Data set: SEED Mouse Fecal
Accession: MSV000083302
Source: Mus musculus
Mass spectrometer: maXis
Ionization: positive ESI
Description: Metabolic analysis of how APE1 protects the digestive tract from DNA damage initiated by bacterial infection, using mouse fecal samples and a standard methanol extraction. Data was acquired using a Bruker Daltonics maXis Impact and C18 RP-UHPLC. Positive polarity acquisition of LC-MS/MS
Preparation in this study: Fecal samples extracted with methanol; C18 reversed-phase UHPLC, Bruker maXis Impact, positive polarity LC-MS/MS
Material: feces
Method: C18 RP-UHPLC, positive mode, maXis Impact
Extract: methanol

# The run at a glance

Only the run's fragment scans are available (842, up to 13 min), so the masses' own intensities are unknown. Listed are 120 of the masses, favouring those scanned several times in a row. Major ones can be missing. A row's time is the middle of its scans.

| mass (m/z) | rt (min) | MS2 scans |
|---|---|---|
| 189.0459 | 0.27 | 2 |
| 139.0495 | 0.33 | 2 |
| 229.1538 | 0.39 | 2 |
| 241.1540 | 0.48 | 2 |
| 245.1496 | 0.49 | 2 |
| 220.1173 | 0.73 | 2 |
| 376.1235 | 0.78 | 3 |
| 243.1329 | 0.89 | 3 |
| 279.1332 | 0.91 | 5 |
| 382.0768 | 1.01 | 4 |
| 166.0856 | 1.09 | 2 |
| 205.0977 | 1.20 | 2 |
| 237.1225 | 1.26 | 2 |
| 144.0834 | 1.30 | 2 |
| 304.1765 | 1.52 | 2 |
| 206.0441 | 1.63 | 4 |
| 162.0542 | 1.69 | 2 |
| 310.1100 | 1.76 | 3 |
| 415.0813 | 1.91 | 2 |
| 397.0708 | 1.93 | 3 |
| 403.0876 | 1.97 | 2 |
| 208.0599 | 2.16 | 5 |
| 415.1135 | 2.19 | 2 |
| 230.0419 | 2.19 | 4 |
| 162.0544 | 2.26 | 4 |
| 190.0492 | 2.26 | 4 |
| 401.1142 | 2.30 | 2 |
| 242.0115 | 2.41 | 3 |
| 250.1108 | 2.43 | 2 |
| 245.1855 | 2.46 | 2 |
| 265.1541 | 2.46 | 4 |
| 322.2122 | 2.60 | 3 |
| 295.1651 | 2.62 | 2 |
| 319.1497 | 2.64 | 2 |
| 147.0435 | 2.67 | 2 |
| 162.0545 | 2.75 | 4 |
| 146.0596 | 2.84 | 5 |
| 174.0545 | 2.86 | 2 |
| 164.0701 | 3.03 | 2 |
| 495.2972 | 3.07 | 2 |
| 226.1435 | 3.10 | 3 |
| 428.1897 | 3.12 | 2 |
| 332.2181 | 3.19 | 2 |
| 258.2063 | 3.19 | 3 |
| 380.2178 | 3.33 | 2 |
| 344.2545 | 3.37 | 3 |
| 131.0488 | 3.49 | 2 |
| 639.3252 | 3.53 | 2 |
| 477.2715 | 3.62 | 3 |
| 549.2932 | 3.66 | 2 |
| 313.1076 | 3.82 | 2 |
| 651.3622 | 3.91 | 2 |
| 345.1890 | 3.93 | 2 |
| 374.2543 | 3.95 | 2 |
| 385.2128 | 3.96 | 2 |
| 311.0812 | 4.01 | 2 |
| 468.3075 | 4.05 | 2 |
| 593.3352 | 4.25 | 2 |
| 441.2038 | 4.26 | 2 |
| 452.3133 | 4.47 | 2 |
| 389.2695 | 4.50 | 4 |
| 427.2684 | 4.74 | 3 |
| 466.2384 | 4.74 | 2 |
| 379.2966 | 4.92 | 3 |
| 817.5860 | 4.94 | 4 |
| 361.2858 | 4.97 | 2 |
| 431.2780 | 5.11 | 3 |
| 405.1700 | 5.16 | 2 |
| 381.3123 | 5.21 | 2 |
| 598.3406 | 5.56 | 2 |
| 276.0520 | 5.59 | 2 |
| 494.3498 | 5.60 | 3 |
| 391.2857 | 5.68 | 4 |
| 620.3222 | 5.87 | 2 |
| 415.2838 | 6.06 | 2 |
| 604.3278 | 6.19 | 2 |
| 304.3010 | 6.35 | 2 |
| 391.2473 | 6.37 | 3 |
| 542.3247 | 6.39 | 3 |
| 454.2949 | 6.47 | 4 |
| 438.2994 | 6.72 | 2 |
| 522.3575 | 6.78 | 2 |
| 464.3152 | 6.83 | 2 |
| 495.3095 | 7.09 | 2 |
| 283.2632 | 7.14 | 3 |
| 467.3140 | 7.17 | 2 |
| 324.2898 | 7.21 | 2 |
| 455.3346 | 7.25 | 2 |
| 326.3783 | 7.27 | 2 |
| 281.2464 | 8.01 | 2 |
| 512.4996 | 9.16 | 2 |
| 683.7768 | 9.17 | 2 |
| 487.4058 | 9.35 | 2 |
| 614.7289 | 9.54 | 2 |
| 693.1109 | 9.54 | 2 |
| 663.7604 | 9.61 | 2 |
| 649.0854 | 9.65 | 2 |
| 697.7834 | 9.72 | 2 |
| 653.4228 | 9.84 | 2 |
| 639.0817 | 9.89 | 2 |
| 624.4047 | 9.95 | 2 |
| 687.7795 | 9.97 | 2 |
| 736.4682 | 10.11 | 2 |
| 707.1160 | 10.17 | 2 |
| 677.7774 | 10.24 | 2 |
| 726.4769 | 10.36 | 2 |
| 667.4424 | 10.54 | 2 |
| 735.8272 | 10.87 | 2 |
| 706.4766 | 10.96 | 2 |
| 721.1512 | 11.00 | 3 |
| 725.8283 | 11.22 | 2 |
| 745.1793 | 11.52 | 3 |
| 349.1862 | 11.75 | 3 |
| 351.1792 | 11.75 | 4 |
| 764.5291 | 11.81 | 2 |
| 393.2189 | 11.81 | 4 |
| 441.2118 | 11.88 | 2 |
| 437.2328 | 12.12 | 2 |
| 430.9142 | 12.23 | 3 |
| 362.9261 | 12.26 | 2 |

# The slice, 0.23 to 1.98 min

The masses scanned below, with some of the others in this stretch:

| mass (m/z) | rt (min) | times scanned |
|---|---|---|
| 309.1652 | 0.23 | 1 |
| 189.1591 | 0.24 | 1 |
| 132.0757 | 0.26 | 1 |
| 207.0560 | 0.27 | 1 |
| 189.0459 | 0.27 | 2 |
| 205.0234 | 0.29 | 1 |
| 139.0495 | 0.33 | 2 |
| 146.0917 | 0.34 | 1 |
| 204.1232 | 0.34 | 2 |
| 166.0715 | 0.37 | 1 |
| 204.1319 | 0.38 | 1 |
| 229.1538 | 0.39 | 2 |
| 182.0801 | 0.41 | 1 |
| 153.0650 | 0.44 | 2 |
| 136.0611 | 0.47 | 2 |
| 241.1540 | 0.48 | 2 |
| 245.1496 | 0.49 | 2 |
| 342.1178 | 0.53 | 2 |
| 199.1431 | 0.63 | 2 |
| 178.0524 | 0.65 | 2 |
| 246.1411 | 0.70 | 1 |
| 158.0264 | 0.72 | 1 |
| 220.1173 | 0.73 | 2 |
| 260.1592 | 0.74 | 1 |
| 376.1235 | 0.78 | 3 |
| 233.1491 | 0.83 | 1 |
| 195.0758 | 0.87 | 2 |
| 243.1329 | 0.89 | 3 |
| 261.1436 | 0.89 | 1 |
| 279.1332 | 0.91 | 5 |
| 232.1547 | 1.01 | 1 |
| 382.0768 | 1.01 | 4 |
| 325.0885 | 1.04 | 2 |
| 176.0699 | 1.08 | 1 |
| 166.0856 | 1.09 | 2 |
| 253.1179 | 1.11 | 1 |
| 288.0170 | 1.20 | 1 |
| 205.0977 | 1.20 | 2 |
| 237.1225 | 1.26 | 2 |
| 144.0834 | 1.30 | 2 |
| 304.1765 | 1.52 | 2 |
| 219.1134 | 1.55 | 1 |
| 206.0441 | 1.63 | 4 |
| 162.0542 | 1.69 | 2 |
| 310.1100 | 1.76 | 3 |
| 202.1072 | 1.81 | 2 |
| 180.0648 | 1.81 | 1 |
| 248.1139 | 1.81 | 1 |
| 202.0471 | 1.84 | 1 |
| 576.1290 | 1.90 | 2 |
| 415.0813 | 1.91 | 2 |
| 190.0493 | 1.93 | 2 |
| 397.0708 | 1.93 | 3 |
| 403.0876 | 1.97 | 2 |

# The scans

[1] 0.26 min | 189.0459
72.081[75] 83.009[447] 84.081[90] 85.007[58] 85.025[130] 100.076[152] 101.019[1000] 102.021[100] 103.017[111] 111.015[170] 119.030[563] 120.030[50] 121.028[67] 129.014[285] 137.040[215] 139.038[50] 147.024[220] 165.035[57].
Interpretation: No confident formula. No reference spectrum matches.

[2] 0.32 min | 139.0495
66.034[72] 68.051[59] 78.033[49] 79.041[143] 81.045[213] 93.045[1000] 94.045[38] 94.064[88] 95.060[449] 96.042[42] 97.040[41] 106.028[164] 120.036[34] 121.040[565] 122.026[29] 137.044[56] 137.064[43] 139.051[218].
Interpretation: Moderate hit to Urocanic acid, C(=O)(O)C=Cc1cnc[nH]1; C6H6N2O2 as [M+H]+. The formula is firmer than the structure. Belongs to Organoheterocyclic compounds / Azoles.
Assigned peaks:
- 121.040 C6H5N2O+ loss of H2O
- 97.040 C4H5N2O+ loss of C2H2O
- 95.060 C5H7N2+ loss of CO2
- 93.045 C5H5N2+ loss of CH2O2
- 68.051 C4H6N+ loss of C2HNO2
- 66.034 C4H4N+ loss of C2H3NO2

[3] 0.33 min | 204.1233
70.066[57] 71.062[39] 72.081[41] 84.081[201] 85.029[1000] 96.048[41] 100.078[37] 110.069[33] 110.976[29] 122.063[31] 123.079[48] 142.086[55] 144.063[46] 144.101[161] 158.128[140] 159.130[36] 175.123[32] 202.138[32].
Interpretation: The ion is C9H18NO4+. (p = 1.00).
Assigned peaks:
- 144.101 C7H14NO2+ loss of C2H4O2
- 142.086 C7H12NO2+ loss of C2H6O2
- 123.079 C8H11O+
- 85.029 C4H5O2+ loss of C5H13NO2
- 84.081 C5H10N+ loss of C4H8O4
- 72.081 C4H10N+ loss of C5H8O4
- 70.066 C4H8N+ loss of C5H10O4

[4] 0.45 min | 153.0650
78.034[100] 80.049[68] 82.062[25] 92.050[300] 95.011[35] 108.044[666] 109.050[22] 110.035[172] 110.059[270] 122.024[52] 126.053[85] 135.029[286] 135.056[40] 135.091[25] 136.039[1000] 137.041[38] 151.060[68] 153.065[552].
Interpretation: Best structure, with high confidence: N1-Methyl-2-pyridone-5-carboxamide, Cn1cc(C(N)=O)ccc1=O (C7H8N2O2, [M+H]+). (p = 0.95). Likely class: Pyridines and derivatives.
Assigned peaks:
- 136.039 C7H6NO2+ loss of NH3
- 135.056 C7H7N2O+ loss of H2O
- 122.024 C6H4NO2+ loss of CH5N
- 110.059 C6H8NO+ loss of HNCO
- 108.044 C6H6NO+ loss of CH3NO
- 92.050 C6H6N+ loss of CH3NO2
- 80.049 C5H6N+ loss of C2H3NO2
- 78.034 C5H4N+ loss of C2H5NO2
Possible structures for C7H8N2O2 [M+H]+ (probability):
- N1-Methyl-2-pyridone-5-carboxamide, Cn1cc(C(N)=O)ccc1=O (0.95)
- something else (0.05)

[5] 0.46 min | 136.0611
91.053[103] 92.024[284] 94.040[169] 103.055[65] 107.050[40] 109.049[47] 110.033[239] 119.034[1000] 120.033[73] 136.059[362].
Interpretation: The ion is C5H6N5+. (p = 1.00). Likely class: Imidazopyrimidines.
Assigned peaks:
- 119.034 C5H3N4+ loss of NH3
- 94.040 C4H4N3+ loss of CH2N2
- 92.024 C4H2N3+ loss of CH4N2

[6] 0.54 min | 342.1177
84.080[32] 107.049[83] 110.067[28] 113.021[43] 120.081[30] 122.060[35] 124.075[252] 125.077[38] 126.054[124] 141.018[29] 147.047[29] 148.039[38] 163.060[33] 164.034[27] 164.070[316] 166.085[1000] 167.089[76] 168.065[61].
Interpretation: Likely formula C15H19NO8 ([M+H]+, ion C15H20NO8+). (p = 0.94). Likely class: Organooxygen compounds.
Assigned peaks:
- 168.065 C8H10NO3+ loss of C7H10O5
- 166.085 C9H12NO2+ loss of C6H8O6
- 164.070 C9H10NO2+ loss of C6H10O6
- 126.054 C6H8NO2+
- 124.075 C7H10NO+
- 107.049 C7H7O+

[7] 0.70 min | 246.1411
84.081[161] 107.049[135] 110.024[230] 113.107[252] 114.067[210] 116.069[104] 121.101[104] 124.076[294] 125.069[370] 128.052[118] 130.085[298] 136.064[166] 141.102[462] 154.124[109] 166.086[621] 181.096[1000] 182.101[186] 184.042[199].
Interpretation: No confident formula. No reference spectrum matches.

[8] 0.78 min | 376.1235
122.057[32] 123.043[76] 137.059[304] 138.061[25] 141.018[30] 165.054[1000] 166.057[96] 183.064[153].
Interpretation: Likely formula C15H18O10 ([M+NH4]+, ion C15H22NO10+). (p = 0.98). Likely class: Organooxygen compounds.
Assigned peaks:
- 183.064 C9H11O4+ loss of C6H11NO6
- 165.054 C9H9O3+
- 137.059 C8H9O2+
- 123.043 C7H7O2+
Possible structures for C15H18O10 [M+NH4]+ (probability):
- O=C(O)CCc1cc(O)cc(OC2OC(C(=O)O)C(O)C(O)C2O)c1 (0.08)
- O=C(CCc1cc(O)cc(O)c1)OC1OC(C(=O)O)C(O)C(O)C1O (in silico) (0.03)
- something else (0.89)

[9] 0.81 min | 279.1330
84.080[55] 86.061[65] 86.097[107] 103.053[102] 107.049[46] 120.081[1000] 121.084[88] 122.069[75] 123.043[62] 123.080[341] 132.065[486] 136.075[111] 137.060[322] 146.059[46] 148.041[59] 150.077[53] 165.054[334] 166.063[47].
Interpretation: Likely formula C14H18N2O4 ([M+H]+, ion C14H19N2O4+). (p = 0.94). Likely class: Carboxylic acids and derivatives.
Assigned peaks:
- 165.054 C9H9O3+ loss of C5H10N2O
- 150.077 C5H12NO4+ loss of C9H7N
- 146.059 C9H8NO+ loss of C5H11NO3
- 137.060 C8H9O2+ loss of C6H10N2O2
- 136.075 C8H10NO+ loss of C6H9NO3
- 132.065 C5H10NO3+ loss of C9H9NO
- 123.080 C8H11O+ loss of C6H8N2O3
- 123.043 C7H7O2+ loss of C7H12N2O2
- 120.081 C8H10N+ loss of C6H9NO4
- 107.049 C7H7O+ loss of C7H12N2O3
- 103.053 C8H7+ loss of C6H12N2O4
- 86.097 C5H12N+ loss of C9H7NO4
- 86.061 C4H8NO+ loss of C10H11NO3
- 84.080 C5H10N+ loss of C9H9NO4
Possible structures for C14H18N2O4 [M+H]+ (probability):
- NC(Cc1ccccc1)C(=O)N1CC(O)CC1C(=O)O (0.08)
- prolyltyrosine, O=C(O)C(Cc1ccc(O)cc1)NC(=O)C1CCCN1 (0.05)
- something else (0.87)

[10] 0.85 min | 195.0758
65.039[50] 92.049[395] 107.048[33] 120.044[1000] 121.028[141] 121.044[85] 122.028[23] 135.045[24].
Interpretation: C9H10N2O3, seen as [M+H]+. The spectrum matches 4-Aminohippuric acid, Nc1ccc(C(=O)NCC(=O)O)cc1 (MSI level 2). Belongs to Benzenoids / Benzene and substituted derivatives.
Assigned peaks:
- 120.044 C7H6NO+ (piece *C(=O)c1ccc(N)cc1)
- 92.049 C6H6N+ (piece *c1ccc(N)cc1)
- 65.039 C5H5+ loss of C4H6N2O3

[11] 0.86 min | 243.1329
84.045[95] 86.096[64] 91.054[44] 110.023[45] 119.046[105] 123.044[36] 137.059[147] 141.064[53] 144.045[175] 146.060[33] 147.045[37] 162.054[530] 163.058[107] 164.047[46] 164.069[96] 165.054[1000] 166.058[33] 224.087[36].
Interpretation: The ion is C11H19N2O4+. (p = 0.98).
Assigned peaks:
- 165.054 C9H9O3+
- 162.054 C9H8NO2+
- 144.045 C9H6NO+
- 137.059 C8H9O2+ loss of C3H10N2O2
- 110.023 C5H4NO2+ loss of C6H15NO2
- 91.054 C7H7+ loss of C4H12N2O4
- 86.096 C5H12N+ loss of C6H7NO4
- 84.045 C4H6NO+ loss of C7H13NO3

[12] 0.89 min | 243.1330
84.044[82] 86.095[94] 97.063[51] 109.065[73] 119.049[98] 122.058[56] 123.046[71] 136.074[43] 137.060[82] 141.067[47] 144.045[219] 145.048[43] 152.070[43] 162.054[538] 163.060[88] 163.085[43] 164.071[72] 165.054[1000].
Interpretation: The ion is C11H19N2O4+. (p = 0.98).
Assigned peaks:
- 165.054 C9H9O3+
- 164.071 C9H10NO2+
- 162.054 C9H8NO2+
- 152.070 C8H10NO2+ loss of C3H9NO2
- 144.045 C9H6NO+
- 141.067 C6H9N2O2+ loss of C5H10O2
- 137.060 C8H9O2+ loss of C3H10N2O2
- 136.074 C8H10NO+ loss of C3H9NO3
- 119.049 C8H7O+
- 109.065 C7H9O+ loss of C4H10N2O3
- 84.044 C4H6NO+ loss of C7H13NO3

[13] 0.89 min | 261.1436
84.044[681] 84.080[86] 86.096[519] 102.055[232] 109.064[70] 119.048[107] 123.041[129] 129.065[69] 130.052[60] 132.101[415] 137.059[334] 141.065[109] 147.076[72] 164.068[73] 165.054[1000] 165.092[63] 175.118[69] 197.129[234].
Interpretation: Ion formula probably C11H21N2O5+. (p = 0.66). Likely class: Carboxylic acids and derivatives.
Assigned peaks:
- 197.129 C10H17N2O2+ loss of CH2O2 + H2O
- 165.092 C10H13O2+
- 165.054 C9H9O3+
- 147.076 C5H11N2O3+ loss of C6H10O2
- 141.065 C6H9N2O2+ loss of C5H12O3
- 137.059 C8H9O2+
- 132.101 C6H14NO2+ loss of C5H7NO3
- 129.065 C5H9N2O2+ loss of C6H12O3
- 119.048 C8H7O+
- 109.064 C7H9O+ loss of C4H12N2O4
- 102.055 C4H8NO2+ loss of C7H13NO3
- 86.096 C5H12N+ loss of C6H9NO5
- 84.080 C5H10N+ loss of C6H11NO5
- 84.044 C4H6NO+ loss of C7H15NO4
Possible structures for C11H20N2O5 [M+H]+ (probability):
- Glu-Leu, CC(C)CC(NC(=O)C(N)CCC(=O)O)C(=O)O (0.10)
- gamma-Glu-Ile, CCC(C)C(NC(=O)CCC(N)C(=O)O)C(=O)O (0.06)
- 2-[[(4S)-4-amino-4-carboxybutanoyl]amino]hexanoic acid, CCCCC(NC(=O)CCC(N)C(=O)O)C(=O)O (0.03)
- something else (0.81)

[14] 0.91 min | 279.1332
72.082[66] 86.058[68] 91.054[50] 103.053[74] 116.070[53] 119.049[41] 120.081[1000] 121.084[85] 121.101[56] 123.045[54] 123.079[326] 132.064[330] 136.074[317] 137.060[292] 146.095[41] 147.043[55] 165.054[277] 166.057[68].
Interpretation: Likely formula C14H18N2O4 ([M+H]+, ion C14H19N2O4+). (p = 0.96). Likely class: Carboxylic acids and derivatives.
Assigned peaks:
- 165.054 C9H9O3+ loss of C5H10N2O
- 147.043 C9H7O2+ loss of C5H12N2O2
- 146.095 C10H12N+ loss of C4H7NO4
- 137.060 C8H9O2+ loss of C6H10N2O2
- 132.064 C5H10NO3+ loss of C9H9NO
- 123.079 C8H11O+ loss of C6H8N2O3
- 123.045 C7H7O2+ loss of C7H12N2O2
- 121.101 C9H13+ loss of C5H6N2O4
- 120.081 C8H10N+ loss of C6H9NO4
- 119.049 C8H7O+ loss of C6H12N2O3
- 116.070 C5H10NO2+ loss of C9H9NO2
- 103.053 C8H7+ loss of C6H12N2O4
- 91.054 C7H7+ loss of C7H12N2O4
- 72.082 C4H10N+
Possible structures for C14H18N2O4 [M+H]+ (probability):
- NC(Cc1ccccc1)C(=O)N1CC(O)CC1C(=O)O (0.08)
- prolyltyrosine, O=C(O)C(Cc1ccc(O)cc1)NC(=O)C1CCCN1 (0.05)
- something else (0.87)

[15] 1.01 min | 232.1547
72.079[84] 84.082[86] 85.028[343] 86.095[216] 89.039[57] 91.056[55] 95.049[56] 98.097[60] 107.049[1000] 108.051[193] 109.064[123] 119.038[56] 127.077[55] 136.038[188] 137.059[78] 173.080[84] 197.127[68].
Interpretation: Ion formula probably C11H22NO4+. (p = 0.89).
Assigned peaks:
- 173.080 C8H13O4+ loss of C3H9N
- 137.059 C8H9O2+
- 127.077 C7H11O2+ loss of C4H11NO2
- 109.064 C7H9O+
- 107.049 C7H7O+
- 98.097 C6H12N+ loss of C5H10O4
- 95.049 C6H7O+
- 89.039 C7H5+
- 86.095 C5H12N+ loss of C6H10O4
- 85.028 C4H5O2+ loss of C7H17NO2
- 84.082 C5H10N+ loss of C6H12O4

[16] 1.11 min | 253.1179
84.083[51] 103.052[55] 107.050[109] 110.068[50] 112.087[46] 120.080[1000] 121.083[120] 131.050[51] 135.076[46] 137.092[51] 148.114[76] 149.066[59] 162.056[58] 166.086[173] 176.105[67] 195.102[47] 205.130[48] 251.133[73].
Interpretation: [M+H]+ of C12H16N2O4; a weak lead is Ser-phe, NC(CO)C(=O)NC(Cc1ccccc1)C(=O)O or something close to it. (p = 0.65). Likely class: Carboxylic acids and derivatives.
Assigned peaks:
- 195.102 C11H15O3+ loss of CH2N2O
- 166.086 C9H12NO2+ loss of C3H5NO2
- 162.056 C9H8NO2+ loss of C3H9NO2
- 137.092 C4H13N2O3+ loss of C8H4O
- 135.076 C4H11N2O3+ loss of C8H6O
- 131.050 C9H7O+ loss of C3H10N2O3
- 120.080 C8H10N+ loss of C4H7NO4
- 107.050 C7H7O+ loss of C5H10N2O3
Possible structures for C12H16N2O4 [M+H]+ (probability):
- Ser-phe, NC(CO)C(=O)NC(Cc1ccccc1)C(=O)O (0.38)
- H-Phe-Ser-OH, NC(Cc1ccccc1)C(=O)NC(CO)C(=O)O (0.03)
- something else (0.59)

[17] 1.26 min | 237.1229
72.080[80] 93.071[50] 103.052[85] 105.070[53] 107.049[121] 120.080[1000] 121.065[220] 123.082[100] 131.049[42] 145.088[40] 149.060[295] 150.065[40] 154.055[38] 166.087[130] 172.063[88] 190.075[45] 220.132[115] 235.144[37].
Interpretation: [M+H]+ of C12H16N2O3; a weak lead is Ala-phe, CC(N)C(=O)NC(Cc1ccccc1)C(=O)O or something close to it. A better scan would help confirm this. (p = 0.55).
Assigned peaks:
- 166.087 C9H12NO2+ loss of C3H5NO
- 149.060 C9H9O2+ loss of C3H8N2O
- 131.049 C9H7O+ loss of C3H10N2O2
- 123.082 C8H11O+ loss of C4H6N2O2
- 121.065 C8H9O+ loss of C4H8N2O2
- 120.080 C8H10N+ loss of C4H7NO3
- 107.049 C7H7O+ loss of C5H10N2O2
- 105.070 C8H9+ loss of C4H8N2O3
- 93.071 C7H9+ loss of C5H8N2O3
- 72.080 C4H10N+ loss of C8H7NO3
Possible structures for C12H16N2O3 [M+H]+ (probability):
- Ala-phe, CC(N)C(=O)NC(Cc1ccccc1)C(=O)O (0.36)
- beta-Ala-Phe, NCCC(=O)NC(Cc1ccccc1)C(=O)O (0.08)
- something else (0.56)

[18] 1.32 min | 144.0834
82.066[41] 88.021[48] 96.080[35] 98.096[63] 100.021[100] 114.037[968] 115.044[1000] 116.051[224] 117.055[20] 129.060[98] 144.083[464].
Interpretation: Ion formula probably C7H14NS+. (p = 0.70).
Assigned peaks:
- 144.083 C7H14NS+ (precursor)
- 114.037 C5H8NS+ loss of C2H6
- 100.021 C4H6NS+ loss of C3H8
- 98.096 C6H12N+ loss of CH2S
- 88.021 C3H6NS+ loss of C4H8
- 82.066 C5H8N+ loss of C2H6S
Possible structures (probability):
- 3-ethyl-4,5-dimethyl-2H-1,3-thiazole, CCN1CSC(C)=C1C as [M+H]+ (0.34)
- 2-sec-Butyl-4,5-dihydrothiazole, CCC(C)C1=NCCS1 as [M+H]+ (0.12)
- 3,3-diethyl-2H-1,3-thiazol-3-ium, CC[N+]1(CC)C=CSC1 as [M]+ (0.03)
- something else (0.51)

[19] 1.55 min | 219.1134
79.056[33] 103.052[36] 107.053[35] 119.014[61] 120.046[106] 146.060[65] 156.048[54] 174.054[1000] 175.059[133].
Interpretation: Ion formula probably C12H15N2O2+. Another ion of the same compound would help confirm this. (p = 0.58).
Assigned peaks:
- 174.054 C10H8NO2+ loss of C2H7N
- 146.060 C9H8NO+ loss of C3H7NO

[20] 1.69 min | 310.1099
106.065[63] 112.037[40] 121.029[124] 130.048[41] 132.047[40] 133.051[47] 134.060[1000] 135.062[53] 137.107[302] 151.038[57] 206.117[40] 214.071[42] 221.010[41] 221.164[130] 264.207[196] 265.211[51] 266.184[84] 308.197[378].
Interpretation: Small ions: 106.065 C7H8N+. No confident formula. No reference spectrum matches.

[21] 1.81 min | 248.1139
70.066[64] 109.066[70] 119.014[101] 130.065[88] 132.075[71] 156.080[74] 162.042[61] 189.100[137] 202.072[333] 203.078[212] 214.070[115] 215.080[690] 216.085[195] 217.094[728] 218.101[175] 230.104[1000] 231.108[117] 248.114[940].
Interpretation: Likely formula C11H13N5O2 ([M+H]+, ion C11H14N5O2+). (p = 0.75).
Assigned peaks:
- 248.114 C11H14N5O2+ (precursor)
- 230.104 C11H12N5O+ loss of H2O
- 202.072 C9H8N5O+ loss of C2H6O
- 162.042 C6H4N5O+ loss of C5H10O
- 130.065 C9H8N+ loss of C2H6N4O2
- 70.066 C4H8N+ loss of C7H6N4O2
Possible structures for C11H13N5O2 [M+H]+ (probability):
- CC(CO)c1cn2c3nc[nH]c3c(=O)n(C)c2n1 (in silico) (0.17)
- something else (0.83)

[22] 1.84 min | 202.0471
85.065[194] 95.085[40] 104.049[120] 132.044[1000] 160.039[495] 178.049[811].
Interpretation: Ion formula probably C9H9NNaO3+. Another ion of the same compound would help confirm this. (p = 0.65).
Assigned peaks:
- 178.049 C9H8NO3+ loss of HNa
- 160.039 C9H6NO2+
- 132.044 C8H6NO+ loss of CH3NaO2
- 104.049 C7H6N+ loss of C2H3NaO3

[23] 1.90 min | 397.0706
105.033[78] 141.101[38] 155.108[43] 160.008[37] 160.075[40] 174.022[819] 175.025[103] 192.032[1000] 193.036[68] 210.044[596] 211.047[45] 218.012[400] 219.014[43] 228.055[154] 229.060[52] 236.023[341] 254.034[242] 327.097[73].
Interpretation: Formula candidates: C16H17N2O8S+ 0.37. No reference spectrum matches.

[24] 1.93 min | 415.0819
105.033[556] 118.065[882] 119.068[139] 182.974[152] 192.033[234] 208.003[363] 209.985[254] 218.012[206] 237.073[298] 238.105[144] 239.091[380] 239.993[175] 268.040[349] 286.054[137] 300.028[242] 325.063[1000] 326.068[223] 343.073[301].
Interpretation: Small ions: 118.065 C8H8N+. No confident formula. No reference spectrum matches.

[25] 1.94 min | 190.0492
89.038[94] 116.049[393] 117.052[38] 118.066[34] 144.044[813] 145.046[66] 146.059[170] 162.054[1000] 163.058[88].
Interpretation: C10H7NO3, [M+H]+: Kynurenic acid or an isomer (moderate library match). O=C(O)c1cc(O)c2ccccc2n1 Could also be 1-oxo-1,2-dihydroisoquinoline-3-carboxylic acid (O=C(O)c1cc2ccccc2c(=O)[nH]1). Class: Organoheterocyclic compounds > Quinolines and derivatives.
Assigned peaks:
- 162.054 C9H8NO2+ loss of CO
- 144.044 C9H6NO+ loss of CH2O2
- 116.049 C8H6N+ loss of C2H2O3
- 89.038 C7H5+ loss of C3H3NO3

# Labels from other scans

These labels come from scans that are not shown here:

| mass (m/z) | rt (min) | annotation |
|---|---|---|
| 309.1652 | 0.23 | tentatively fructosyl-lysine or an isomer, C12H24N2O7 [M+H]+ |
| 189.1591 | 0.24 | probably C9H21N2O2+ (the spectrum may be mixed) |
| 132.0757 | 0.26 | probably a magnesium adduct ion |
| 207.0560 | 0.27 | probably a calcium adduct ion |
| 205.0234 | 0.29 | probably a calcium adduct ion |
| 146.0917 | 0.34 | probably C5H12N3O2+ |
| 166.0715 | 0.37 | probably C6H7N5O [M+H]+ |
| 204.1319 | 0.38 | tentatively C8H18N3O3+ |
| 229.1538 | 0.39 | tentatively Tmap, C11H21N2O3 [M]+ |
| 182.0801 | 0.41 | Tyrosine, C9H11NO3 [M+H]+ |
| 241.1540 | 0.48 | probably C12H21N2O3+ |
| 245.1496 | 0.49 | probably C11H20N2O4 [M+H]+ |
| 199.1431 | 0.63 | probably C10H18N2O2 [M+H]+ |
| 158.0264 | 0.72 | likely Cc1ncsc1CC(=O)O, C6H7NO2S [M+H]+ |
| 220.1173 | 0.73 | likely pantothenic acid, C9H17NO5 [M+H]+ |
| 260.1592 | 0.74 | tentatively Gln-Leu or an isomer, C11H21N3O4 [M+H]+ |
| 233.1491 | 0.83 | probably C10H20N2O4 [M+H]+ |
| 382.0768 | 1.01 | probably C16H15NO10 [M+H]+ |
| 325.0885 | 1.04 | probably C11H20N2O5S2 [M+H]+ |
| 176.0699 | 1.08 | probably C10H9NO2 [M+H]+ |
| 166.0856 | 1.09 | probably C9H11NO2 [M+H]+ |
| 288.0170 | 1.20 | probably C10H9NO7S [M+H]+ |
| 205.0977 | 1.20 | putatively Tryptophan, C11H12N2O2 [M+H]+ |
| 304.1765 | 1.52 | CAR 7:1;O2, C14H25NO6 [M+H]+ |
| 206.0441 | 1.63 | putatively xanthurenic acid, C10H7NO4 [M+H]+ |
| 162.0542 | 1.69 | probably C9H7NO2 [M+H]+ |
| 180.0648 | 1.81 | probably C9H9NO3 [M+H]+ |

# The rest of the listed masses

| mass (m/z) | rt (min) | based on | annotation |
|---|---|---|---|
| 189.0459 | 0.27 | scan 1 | unknown |
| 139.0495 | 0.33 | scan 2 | tentatively Urocanic acid or an isomer, C6H6N2O2 [M+H]+ |
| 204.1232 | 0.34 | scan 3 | C9H18NO4+ |
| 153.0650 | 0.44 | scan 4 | N1-Methyl-2-pyridone-5-carboxamide, C7H8N2O2 [M+H]+ |
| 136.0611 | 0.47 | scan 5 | C5H6N5+ |
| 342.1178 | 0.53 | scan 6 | probably C15H19NO8 [M+H]+ |
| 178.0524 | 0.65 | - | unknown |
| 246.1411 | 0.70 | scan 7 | unknown |
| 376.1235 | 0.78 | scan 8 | probably C15H18O10 [M+NH4]+ |
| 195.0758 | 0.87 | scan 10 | putatively 4-Aminohippuric acid, C9H10N2O3 [M+H]+ |
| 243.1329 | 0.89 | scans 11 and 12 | C11H19N2O4+ |
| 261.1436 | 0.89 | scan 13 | tentatively C11H21N2O5+ |
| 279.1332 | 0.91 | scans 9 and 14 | probably C14H18N2O4 [M+H]+ |
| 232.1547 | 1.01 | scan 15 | tentatively C11H22NO4+ |
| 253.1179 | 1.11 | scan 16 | tentatively Ser-phe or an isomer, C12H16N2O4 [M+H]+ |
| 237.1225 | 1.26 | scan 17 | tentatively Ala-phe or an isomer, C12H16N2O3 [M+H]+ |
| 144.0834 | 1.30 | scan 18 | tentatively C7H14NS+ |
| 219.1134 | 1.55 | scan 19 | tentatively C12H15N2O2+ |
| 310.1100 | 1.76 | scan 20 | unknown |
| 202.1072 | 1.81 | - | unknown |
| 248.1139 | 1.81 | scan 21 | probably C11H13N5O2 [M+H]+ |
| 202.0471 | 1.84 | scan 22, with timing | probably [M+Na]+ of the molecule that gives 180.0648 (C9H9NO3) |
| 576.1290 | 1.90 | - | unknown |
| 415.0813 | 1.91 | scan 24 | unknown |
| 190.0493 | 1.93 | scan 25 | tentatively Kynurenic acid or an isomer, C10H7NO3 [M+H]+ |
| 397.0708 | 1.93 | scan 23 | unknown |
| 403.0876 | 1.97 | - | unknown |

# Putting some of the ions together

- At 1.81 min, 2 masses probably come from one molecule, C9H9NO3: 180.0648 [M+H]+ and 202.0471 [M+Na]+.